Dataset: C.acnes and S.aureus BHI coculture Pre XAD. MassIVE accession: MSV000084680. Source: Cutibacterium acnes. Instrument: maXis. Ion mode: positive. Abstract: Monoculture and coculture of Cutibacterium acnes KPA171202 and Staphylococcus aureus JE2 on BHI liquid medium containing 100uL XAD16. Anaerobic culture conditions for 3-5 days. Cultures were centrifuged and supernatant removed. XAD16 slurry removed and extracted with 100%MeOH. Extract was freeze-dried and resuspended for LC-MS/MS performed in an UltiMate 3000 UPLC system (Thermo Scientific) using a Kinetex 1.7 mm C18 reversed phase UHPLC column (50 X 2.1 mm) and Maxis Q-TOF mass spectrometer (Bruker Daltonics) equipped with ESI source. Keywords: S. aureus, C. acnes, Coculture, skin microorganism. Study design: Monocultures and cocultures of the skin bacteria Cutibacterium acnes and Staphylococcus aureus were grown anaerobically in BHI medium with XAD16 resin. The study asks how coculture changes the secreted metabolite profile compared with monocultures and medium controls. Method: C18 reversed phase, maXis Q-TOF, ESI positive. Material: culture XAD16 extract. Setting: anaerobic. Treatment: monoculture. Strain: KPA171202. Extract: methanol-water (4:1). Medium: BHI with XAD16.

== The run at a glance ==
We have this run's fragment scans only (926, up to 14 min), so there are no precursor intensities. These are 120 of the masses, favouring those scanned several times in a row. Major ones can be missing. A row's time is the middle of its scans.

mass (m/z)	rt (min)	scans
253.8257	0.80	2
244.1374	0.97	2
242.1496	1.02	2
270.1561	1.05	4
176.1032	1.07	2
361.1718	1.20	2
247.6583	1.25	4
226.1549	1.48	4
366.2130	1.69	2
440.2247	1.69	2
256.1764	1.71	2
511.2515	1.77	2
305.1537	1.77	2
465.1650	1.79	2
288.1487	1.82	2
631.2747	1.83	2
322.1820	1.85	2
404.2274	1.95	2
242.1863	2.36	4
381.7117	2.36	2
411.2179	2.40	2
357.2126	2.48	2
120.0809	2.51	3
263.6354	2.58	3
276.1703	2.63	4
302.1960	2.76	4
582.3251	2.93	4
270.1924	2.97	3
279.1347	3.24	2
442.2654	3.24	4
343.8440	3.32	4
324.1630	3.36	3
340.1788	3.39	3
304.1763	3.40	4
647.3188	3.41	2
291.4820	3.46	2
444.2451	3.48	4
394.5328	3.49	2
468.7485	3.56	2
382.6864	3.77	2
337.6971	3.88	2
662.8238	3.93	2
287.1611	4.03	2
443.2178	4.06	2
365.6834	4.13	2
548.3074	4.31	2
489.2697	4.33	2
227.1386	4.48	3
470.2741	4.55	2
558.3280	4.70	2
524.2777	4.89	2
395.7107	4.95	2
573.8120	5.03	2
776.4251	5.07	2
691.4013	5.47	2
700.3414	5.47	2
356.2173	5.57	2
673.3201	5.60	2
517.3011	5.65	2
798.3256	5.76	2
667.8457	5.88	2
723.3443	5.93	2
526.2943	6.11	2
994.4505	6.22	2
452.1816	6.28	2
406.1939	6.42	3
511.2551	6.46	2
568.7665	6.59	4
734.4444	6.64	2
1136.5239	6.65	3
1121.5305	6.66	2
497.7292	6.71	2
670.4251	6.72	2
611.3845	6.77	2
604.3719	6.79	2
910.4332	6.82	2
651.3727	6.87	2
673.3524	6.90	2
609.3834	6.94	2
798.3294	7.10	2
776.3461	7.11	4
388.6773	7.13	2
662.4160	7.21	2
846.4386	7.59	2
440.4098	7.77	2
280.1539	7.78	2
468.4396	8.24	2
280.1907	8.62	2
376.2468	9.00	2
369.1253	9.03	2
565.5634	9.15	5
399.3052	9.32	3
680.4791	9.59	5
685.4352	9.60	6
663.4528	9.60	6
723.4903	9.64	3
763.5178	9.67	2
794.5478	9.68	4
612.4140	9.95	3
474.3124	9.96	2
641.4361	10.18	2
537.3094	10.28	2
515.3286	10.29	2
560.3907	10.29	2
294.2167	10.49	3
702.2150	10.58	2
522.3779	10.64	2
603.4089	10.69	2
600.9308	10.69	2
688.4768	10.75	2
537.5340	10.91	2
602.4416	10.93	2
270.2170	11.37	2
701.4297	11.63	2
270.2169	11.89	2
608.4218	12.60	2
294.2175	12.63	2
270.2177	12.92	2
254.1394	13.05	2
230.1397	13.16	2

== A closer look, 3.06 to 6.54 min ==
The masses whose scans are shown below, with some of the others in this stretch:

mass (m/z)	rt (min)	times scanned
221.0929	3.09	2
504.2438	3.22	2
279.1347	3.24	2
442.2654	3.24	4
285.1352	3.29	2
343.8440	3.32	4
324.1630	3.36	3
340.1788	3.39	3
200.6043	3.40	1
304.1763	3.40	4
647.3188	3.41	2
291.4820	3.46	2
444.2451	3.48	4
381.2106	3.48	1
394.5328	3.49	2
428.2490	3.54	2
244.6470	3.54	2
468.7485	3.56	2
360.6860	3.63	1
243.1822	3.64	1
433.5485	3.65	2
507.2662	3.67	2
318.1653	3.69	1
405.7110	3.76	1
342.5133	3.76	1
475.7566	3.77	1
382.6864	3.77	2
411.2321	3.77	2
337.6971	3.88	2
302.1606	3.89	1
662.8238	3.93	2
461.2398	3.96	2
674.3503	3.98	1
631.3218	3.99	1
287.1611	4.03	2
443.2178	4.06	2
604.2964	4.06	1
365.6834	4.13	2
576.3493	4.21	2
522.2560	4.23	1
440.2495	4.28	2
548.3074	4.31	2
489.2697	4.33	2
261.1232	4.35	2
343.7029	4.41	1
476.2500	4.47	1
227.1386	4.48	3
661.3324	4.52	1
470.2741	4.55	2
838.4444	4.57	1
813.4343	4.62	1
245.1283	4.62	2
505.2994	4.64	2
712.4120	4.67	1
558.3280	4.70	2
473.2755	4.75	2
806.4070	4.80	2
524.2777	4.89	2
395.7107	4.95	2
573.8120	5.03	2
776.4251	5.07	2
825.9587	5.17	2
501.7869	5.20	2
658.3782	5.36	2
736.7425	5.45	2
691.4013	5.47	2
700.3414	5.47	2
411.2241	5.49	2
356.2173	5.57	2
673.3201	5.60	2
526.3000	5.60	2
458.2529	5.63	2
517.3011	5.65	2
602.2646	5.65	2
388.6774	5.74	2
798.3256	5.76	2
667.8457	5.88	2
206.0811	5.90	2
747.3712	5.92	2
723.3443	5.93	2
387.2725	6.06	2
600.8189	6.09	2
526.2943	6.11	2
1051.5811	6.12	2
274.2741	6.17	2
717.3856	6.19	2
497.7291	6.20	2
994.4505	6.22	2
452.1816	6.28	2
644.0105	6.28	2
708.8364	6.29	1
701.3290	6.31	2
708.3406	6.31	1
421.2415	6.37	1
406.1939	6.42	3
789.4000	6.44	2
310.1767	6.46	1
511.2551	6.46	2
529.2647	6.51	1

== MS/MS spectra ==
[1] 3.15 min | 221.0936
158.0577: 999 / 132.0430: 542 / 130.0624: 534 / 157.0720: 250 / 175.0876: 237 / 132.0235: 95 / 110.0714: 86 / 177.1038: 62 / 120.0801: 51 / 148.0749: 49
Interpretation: Ion formula probably C11H13N2O3+. A better scan would help confirm this.

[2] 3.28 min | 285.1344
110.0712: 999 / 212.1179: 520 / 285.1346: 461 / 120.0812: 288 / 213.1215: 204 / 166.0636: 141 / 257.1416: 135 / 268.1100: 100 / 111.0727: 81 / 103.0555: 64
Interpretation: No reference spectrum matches. Tentative formulas, best first: C15H17N4O2+, score 0.87. If right, neutral C15H16N4O2, [M+H]+. Assuming C15H17N4O2+: assigned product ions: 212.1179 C13H14N3+, 120.0812 C8H10N+, 110.0712 C5H8N3+.

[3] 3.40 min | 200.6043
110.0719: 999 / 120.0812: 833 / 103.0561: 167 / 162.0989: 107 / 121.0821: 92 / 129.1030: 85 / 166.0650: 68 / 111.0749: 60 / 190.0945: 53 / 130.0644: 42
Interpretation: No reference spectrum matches. Formula: undetermined.

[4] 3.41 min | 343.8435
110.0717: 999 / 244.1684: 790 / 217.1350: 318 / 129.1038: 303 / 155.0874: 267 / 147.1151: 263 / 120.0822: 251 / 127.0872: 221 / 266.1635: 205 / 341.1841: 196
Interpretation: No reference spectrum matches. Formula: undetermined. Fragments with one fitting formula: 127.0872 C6H11N2O+.

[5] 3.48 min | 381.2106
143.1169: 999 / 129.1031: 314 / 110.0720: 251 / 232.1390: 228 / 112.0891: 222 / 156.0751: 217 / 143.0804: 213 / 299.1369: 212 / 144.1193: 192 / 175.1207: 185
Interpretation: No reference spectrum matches. Formula: undetermined. Fragments with one fitting formula: 129.1031 C6H13N2O+.

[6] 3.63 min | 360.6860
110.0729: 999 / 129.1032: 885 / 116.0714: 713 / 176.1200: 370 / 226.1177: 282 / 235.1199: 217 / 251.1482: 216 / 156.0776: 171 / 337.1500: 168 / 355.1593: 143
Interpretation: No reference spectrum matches. Formula: undetermined. Fragments with one fitting formula: 116.0714 C5H10NO2+.

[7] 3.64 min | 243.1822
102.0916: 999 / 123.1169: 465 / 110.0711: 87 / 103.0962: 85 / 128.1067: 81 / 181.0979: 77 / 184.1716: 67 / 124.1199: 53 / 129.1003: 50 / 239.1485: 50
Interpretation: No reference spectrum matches. Tentative formulas, best first: C11H23N4O2+, score 0.11. Fragments with one fitting formula: 123.1169 C9H15+, 102.0916 C5H12NO+.

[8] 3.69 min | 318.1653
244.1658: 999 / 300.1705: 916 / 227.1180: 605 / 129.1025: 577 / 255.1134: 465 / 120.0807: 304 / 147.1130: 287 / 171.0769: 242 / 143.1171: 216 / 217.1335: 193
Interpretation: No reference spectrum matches. Formula: undetermined. Precursor loses C2H2O3 to 244.1658. Fragments with one fitting formula: 129.1025 C6H13N2O+, 120.0807 C8H10N+.

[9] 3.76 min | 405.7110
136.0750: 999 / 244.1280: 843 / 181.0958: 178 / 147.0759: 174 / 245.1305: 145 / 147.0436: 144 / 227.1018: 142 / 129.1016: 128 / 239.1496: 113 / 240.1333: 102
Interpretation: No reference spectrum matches. Formula: undetermined. Fragments with one fitting formula: 147.0759 C5H11N2O3+.

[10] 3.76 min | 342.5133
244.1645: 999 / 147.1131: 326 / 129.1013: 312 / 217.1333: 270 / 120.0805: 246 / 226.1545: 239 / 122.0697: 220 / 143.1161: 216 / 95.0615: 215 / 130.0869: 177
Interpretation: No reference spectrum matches. Formula: undetermined. Fragments with one fitting formula: 130.0869 C6H12NO2+, 120.0805 C8H10N+.

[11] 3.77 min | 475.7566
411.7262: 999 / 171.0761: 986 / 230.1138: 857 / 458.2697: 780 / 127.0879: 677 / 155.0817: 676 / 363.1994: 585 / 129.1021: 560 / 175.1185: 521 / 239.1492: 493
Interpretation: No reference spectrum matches. Formula: undetermined.

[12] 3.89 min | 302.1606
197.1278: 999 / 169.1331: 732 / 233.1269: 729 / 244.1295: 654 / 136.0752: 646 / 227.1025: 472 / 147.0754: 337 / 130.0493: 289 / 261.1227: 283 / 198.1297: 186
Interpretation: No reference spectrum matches. Formula: undetermined. Fragments with one fitting formula: 130.0493 C5H8NO3+.

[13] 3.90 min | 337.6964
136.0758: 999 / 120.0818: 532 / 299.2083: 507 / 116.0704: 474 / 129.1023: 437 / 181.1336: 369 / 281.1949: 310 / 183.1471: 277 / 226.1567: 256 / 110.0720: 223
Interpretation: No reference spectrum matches. Formula: undetermined. Fragments with one fitting formula: 136.0758 C8H10NO+, 116.0704 C5H10NO2+.

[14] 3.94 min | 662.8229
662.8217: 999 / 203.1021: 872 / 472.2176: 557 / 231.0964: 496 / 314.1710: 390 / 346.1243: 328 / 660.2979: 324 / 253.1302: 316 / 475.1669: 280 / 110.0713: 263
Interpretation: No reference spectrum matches. Formula: undetermined.

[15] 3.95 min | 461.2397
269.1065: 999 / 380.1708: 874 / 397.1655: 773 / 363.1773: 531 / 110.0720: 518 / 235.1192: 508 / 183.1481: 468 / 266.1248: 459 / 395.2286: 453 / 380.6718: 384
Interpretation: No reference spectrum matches. Formula: undetermined.

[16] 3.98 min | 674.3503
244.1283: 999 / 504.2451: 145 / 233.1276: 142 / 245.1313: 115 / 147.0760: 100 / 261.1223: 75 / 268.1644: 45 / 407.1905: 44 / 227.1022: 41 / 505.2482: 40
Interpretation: Tentatively CC(N)C(=O)NC(C(=O)N1CCCC1C(=O)NC(Cc1ccc(O)cc1)C(=O)N1CCCC1C(=O)NC(CCC(N)=O)C(=O)O)C(C)C or a related isomer (C32H47N7O9, [M+H]+). Estimated probability 0.51.
Assigned peaks: m/z 147.0760 C5H11N2O3+ | m/z 233.1276 C13H17N2O2+ | m/z 244.1283 C10H18N3O4+ | m/z 261.1223 C14H17N2O3+ | m/z 268.1644 C13H22N3O3+

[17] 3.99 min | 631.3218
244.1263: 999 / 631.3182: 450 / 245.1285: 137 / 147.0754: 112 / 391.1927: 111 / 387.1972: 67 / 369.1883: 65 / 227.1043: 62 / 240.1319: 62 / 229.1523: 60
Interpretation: Likely formula C26H46N8O8S ([M+H]+, ion C26H47N8O8S+). A better scan would help confirm this. Estimated probability 0.88.
Assigned peaks: m/z 147.0754 C5H11N2O3+ | m/z 244.1263 C5H18N5O6+ | m/z 631.3182 C26H47N8O8S+ precursor

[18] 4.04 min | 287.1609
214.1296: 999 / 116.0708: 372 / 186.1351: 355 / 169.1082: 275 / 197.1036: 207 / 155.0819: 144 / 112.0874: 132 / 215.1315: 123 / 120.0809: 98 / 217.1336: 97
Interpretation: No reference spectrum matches. Tentative formulas, best first: C13H23N2O5+, score 0.08. Fragments with one fitting formula: 120.0809 C8H10N+, 116.0708 C5H10NO2+.

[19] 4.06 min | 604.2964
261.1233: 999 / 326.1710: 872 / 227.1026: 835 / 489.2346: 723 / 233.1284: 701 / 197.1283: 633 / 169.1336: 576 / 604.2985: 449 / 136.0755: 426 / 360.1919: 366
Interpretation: [M+H]+ of C29H41N5O9; probably beta-casochemotide-1, CC(C)C(NC(=O)C1CCCN1C(=O)C(N)Cc1ccc(O)cc1)C(=O)NC(CCC(=O)O)C(=O)N1CCCC1C(=O)O or a near isomer. Estimated probability 0.74. Class: Polypeptides.
Assigned peaks: m/z 136.0755 C8H10NO+ | m/z 169.1336 C9H17N2O+ | m/z 197.1283 C10H17N2O2+ | m/z 227.1026 C10H15N2O4+ | m/z 233.1284 C13H17N2O2+ | m/z 261.1233 C14H17N2O3+ | m/z 326.1710 C15H24N3O5+ | m/z 360.1919 C19H26N3O4+ | m/z 489.2346 C24H33N4O7+ (loss of C5H9NO2) | m/z 604.2985 C29H42N5O9+ precursor

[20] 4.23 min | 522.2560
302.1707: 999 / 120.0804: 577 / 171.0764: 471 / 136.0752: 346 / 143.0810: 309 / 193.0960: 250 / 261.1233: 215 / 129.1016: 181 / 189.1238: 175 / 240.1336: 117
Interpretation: Likely formula C24H35N5O8 ([M+H]+, ion C24H36N5O8+). Estimated probability 0.81.
Assigned peaks: m/z 120.0804 C8H10N+ | m/z 129.1016 C6H13N2O+ | m/z 136.0752 C8H10NO+ | m/z 143.0810 C6H11N2O2+ | m/z 171.0764 C7H11N2O3+ | m/z 189.1238 C8H17N2O3+ | m/z 193.0960 C10H13N2O2+ | m/z 240.1336 C11H18N3O3+ | m/z 261.1233 C14H17N2O3+ | m/z 302.1707 C13H24N3O5+

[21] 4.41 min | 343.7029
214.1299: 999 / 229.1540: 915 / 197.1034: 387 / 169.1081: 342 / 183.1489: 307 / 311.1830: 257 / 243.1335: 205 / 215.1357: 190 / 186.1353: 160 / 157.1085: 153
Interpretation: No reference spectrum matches. Formula: undetermined.

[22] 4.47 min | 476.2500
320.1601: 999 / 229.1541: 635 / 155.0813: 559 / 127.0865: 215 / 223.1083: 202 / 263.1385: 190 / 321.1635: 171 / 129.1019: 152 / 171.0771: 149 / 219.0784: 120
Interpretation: Ion formula probably C23H34N5O6+. Estimated probability 0.51.
Assigned peaks: m/z 127.0865 C6H11N2O+ | m/z 129.1019 C6H13N2O+ | m/z 155.0813 C7H11N2O2+ | m/z 171.0771 C7H11N2O3+ | m/z 219.0784 C14H9N3+• | m/z 223.1083 C11H15N2O3+ | m/z 229.1541 C11H21N2O3+ | m/z 263.1385 C14H19N2O3+ | m/z 320.1601 C16H22N3O4+ (loss of C7H12N2O2)

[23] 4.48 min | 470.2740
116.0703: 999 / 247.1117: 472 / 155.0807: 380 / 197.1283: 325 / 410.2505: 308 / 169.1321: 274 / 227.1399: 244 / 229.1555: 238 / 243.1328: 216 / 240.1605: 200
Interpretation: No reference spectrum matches. Formula: undetermined. Precursor loses C2H4O2 to 410.2505. Fragments with one fitting formula: 116.0703 C5H10NO2+.

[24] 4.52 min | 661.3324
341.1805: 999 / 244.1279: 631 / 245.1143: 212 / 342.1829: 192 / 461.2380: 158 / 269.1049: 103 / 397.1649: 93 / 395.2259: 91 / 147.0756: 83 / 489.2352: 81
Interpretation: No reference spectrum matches. Formula: undetermined. Fragments with one fitting formula: 147.0756 C5H11N2O3+.

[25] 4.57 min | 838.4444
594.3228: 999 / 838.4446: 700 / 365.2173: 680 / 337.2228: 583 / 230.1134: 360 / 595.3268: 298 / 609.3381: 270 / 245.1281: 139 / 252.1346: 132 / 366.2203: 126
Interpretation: Tentatively CCC(C)C(NC(=O)C1CCCN1C(=O)CNC(=O)C1CCCN1C(=O)C(Cc1ccccc1)NC(=O)C1CCCN1)C(=O)N1CCCC1C(=O)NC(CC(N)=O)C(=O)O or a related isomer (C41H59N9O10, [M+H]+). Estimated probability 0.52.
Assigned peaks: m/z 245.1281 C14H17N2O2+ | m/z 252.1346 C12H18N3O3+ | m/z 838.4446 C41H60N9O10+ precursor

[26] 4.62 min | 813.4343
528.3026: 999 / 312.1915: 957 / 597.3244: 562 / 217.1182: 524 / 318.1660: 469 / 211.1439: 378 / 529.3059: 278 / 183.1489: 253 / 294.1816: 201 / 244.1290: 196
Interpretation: Likely formula C36H60N8O13 ([M+H]+, ion C36H61N8O13+). Estimated probability 0.81.
Assigned peaks: m/z 183.1489 C10H19N2O+ | m/z 211.1439 C11H19N2O2+ | m/z 294.1816 C15H24N3O3+

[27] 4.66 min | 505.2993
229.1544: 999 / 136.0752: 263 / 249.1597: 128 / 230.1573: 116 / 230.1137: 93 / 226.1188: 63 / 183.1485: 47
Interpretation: Tentatively CCC(C)C(NC(=O)C1CCCN1C(=O)C(NC(=O)C(N)Cc1ccc(O)cc1)C(C)CC)C(=O)O or a related isomer (C26H40N4O6, [M+H]+). Estimated probability 0.53.
Assigned peaks: m/z 136.0752 C8H10NO+ | m/z 183.1485 C10H19N2O+ | m/z 226.1188 C10H16N3O3+ | m/z 229.1544 C11H21N2O3+ | m/z 230.1137 C9H16N3O4+ | m/z 249.1597 C14H21N2O2+
Ranked candidates for C26H40N4O6 [M+H]+: CCC(C)C(NC(=O)C1CCCN1C(=O)C(NC(=O)C(N)Cc1ccc(O)cc1)C(C)CC)C(=O)O (0.38) | CCC(C)C(NC(=O)C1CCCN1C(=O)C(CC(C)C)NC(=O)C(N)Cc1ccc(O)cc1)C(=O)O (in silico) (0.03) | CCC(C)C(NC(=O)C(N)Cc1ccc(O)cc1)C(=O)N1CCCC1C(=O)NC(CC(C)C)C(=O)O (in silico) (0.03) | other (0.56)

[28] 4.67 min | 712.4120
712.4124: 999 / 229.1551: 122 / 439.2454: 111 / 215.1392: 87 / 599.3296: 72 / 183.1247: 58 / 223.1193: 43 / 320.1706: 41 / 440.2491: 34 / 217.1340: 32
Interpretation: Ion formula probably C35H54N9O7+. Estimated probability 0.64.
Assigned peaks: m/z 183.1247 C8H15N4O+ | m/z 215.1392 C10H19N2O3+ | m/z 217.1340 C13H17N2O+ | m/z 223.1193 C10H15N4O2+ | m/z 229.1551 C11H21N2O3+ | m/z 712.4124 C35H54N9O7+ precursor

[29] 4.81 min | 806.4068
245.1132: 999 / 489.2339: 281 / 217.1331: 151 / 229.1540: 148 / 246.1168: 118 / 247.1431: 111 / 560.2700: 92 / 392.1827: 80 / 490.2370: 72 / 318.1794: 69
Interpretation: Tentatively CC(NC(=O)C(NC(=O)C(N)Cc1ccccc1)C(C)C)C(=O)N1CCCC1C(=O)NC(Cc1ccccc1)C(=O)N1CCCC1C(=O)NC(CCC(=O)O)C(=O)O or a related isomer (C41H55N7O10, [M+H]+). Estimated probability 0.60. Class: Carboxylic acids and derivatives.
Assigned peaks: m/z 217.1331 C13H17N2O+ | m/z 229.1540 C11H21N2O3+ | m/z 247.1431 C14H19N2O2+ | m/z 489.2339 C24H33N4O7+

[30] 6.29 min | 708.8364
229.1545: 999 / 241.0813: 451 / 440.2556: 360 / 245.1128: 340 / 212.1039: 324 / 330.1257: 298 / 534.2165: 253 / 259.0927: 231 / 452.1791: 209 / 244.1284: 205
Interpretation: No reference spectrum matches. Formula: undetermined.

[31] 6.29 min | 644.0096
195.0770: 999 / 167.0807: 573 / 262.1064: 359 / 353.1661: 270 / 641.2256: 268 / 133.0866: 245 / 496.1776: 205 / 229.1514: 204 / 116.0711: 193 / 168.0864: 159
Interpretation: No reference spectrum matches. Formula: undetermined. Fragments with one fitting formula: 133.0866 C6H13O3+, 116.0711 C5H10NO2+.

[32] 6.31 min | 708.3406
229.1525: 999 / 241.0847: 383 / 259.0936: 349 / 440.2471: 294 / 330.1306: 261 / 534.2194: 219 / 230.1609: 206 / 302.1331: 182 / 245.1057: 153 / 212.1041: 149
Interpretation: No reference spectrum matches. Formula: undetermined.

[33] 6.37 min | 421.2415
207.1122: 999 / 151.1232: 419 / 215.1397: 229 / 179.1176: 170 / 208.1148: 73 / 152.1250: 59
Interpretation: Likely formula C21H32N4O5 ([M+H]+, ion C21H33N4O5+). Estimated probability 0.81. Class: Carboxylic acids and derivatives.
Assigned peaks: m/z 151.1232 C9H15N2+ | m/z 179.1176 C10H15N2O+ | m/z 207.1122 C11H15N2O2+ | m/z 215.1397 C10H19N2O3+

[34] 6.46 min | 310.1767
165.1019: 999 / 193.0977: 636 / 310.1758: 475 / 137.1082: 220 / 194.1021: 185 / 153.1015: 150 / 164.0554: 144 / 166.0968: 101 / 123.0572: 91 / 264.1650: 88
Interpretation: Likely formula C15H23N3O4 ([M+H]+, ion C15H24N3O4+). A better scan would help confirm this. Estimated probability 0.77.
Assigned peaks: m/z 153.1015 C8H13N2O+ (loss of C7H11NO3) | m/z 165.1019 C9H13N2O+ (loss of C6H11NO3) | m/z 166.0968 C8H12N3O+ (loss of C7H12O3) | m/z 193.0977 C10H13N2O2+ (loss of C5H11NO2) | m/z 310.1758 C15H24N3O4+ precursor
Ranked candidates for C15H25N3O5 [M+H-H2O]+: Zelquistinel, CC(O)C(C(N)=O)N1CC2(CCCN2C(=O)OC(C)(C)C)C1=O (0.11) | other (0.89)

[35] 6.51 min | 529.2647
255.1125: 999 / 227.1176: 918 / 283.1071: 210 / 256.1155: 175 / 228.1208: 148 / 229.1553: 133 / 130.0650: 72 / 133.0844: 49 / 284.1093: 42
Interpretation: Ion formula probably C27H37N4O7+. Another ion of the same compound would help confirm this. Estimated probability 0.87.
Assigned peaks: m/z 130.0650 C9H8N+ | m/z 227.1176 C14H15N2O+ | m/z 229.1553 C11H21N2O3+ | m/z 255.1125 C15H15N2O2+ | m/z 283.1071 C16H15N2O3+

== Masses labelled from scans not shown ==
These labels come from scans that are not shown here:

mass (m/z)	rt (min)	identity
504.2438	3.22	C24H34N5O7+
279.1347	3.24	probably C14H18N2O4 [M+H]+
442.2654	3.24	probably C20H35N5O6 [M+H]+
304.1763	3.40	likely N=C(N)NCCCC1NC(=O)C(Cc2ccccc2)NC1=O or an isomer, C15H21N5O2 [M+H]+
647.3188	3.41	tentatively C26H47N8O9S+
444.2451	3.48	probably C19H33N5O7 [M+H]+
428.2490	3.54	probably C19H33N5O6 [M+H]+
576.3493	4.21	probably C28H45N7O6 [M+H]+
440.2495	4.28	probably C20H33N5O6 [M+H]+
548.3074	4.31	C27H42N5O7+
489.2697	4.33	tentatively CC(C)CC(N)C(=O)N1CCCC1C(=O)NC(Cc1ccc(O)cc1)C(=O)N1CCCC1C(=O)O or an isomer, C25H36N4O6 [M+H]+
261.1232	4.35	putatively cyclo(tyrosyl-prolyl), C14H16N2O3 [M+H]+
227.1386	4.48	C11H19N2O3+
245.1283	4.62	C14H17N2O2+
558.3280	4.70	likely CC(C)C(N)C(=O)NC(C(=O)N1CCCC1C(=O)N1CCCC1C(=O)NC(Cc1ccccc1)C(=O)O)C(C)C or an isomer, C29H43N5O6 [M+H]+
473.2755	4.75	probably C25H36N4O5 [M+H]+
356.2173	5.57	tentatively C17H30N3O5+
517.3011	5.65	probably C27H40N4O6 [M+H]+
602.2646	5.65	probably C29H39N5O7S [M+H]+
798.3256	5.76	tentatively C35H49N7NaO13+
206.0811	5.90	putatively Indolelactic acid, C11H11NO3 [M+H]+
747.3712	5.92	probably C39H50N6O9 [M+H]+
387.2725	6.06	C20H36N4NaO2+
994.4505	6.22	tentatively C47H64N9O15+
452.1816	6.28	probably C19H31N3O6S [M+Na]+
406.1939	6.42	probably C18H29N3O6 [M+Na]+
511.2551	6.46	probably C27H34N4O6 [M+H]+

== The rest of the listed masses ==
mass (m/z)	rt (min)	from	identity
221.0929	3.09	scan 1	tentatively C11H13N2O3+
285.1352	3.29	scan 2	no label
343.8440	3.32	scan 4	no label
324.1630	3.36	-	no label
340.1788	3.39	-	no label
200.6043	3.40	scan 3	no label
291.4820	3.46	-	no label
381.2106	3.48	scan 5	no label
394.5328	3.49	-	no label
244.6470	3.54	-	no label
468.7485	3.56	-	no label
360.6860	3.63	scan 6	no label
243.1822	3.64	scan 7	no label
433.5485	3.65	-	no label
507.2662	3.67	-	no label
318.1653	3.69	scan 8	no label
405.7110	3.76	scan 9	no label
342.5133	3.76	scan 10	no label
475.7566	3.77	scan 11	no label
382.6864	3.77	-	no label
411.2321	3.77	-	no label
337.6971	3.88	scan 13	no label
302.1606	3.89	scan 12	no label
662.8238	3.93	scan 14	no label
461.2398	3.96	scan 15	no label
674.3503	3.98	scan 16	tentatively CC(N)C(=O)NC(C(=O)N1CCCC1C(=O)NC(Cc1ccc(O)cc1)C(=O)N1CCCC1C(=O)NC(CCC(N)=O)C(=O)O)C(C)C or an isomer, C32H47N7O9 [M+H]+
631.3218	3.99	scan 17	probably C26H46N8O8S [M+H]+
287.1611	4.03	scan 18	no label
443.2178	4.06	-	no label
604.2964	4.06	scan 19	likely beta-casochemotide-1 or an isomer, C29H41N5O9 [M+H]+
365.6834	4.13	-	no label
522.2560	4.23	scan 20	probably C24H35N5O8 [M+H]+
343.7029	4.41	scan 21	no label
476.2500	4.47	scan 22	tentatively C23H34N5O6+
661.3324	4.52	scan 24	no label
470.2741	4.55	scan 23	no label
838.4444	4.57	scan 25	tentatively CCC(C)C(NC(=O)C1CCCN1C(=O)CNC(=O)C1CCCN1C(=O)C(Cc1ccccc1)NC(=O)C1CCCN1)C(=O)N1CCCC1C(=O)NC(CC(N)=O)C(=O)O or an isomer, C41H59N9O10 [M+H]+
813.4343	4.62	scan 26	probably C36H60N8O13 [M+H]+
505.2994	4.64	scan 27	tentatively CCC(C)C(NC(=O)C1CCCN1C(=O)C(NC(=O)C(N)Cc1ccc(O)cc1)C(C)CC)C(=O)O or an isomer, C26H40N4O6 [M+H]+
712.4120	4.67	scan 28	tentatively C35H54N9O7+
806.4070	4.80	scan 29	tentatively CC(NC(=O)C(NC(=O)C(N)Cc1ccccc1)C(C)C)C(=O)N1CCCC1C(=O)NC(Cc1ccccc1)C(=O)N1CCCC1C(=O)NC(CCC(=O)O)C(=O)O or an isomer, C41H55N7O10 [M+H]+
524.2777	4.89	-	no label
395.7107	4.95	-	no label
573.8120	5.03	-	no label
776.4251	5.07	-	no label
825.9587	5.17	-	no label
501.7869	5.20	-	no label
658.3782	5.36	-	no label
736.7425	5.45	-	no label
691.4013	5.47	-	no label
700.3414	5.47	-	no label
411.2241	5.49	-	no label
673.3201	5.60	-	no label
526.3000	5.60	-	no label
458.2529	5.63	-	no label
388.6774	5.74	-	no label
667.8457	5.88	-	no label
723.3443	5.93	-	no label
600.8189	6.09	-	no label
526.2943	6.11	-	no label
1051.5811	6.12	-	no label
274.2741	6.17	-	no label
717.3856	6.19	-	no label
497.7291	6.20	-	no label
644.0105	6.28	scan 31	no label
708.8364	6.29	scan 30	no label
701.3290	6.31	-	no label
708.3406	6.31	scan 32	no label
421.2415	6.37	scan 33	probably C21H32N4O5 [M+H]+
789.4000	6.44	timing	probably [2M+Na]+ of the molecule that gives 406.1939 (C18H29N3O6)
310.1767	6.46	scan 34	probably C15H23N3O4 [M+H]+
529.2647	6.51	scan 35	tentatively C27H37N4O7+

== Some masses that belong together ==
- At 6.42 min, 2 masses probably come from one molecule, C18H29N3O6: 406.1939 [M+Na]+ and 789.4000 [2M+Na]+.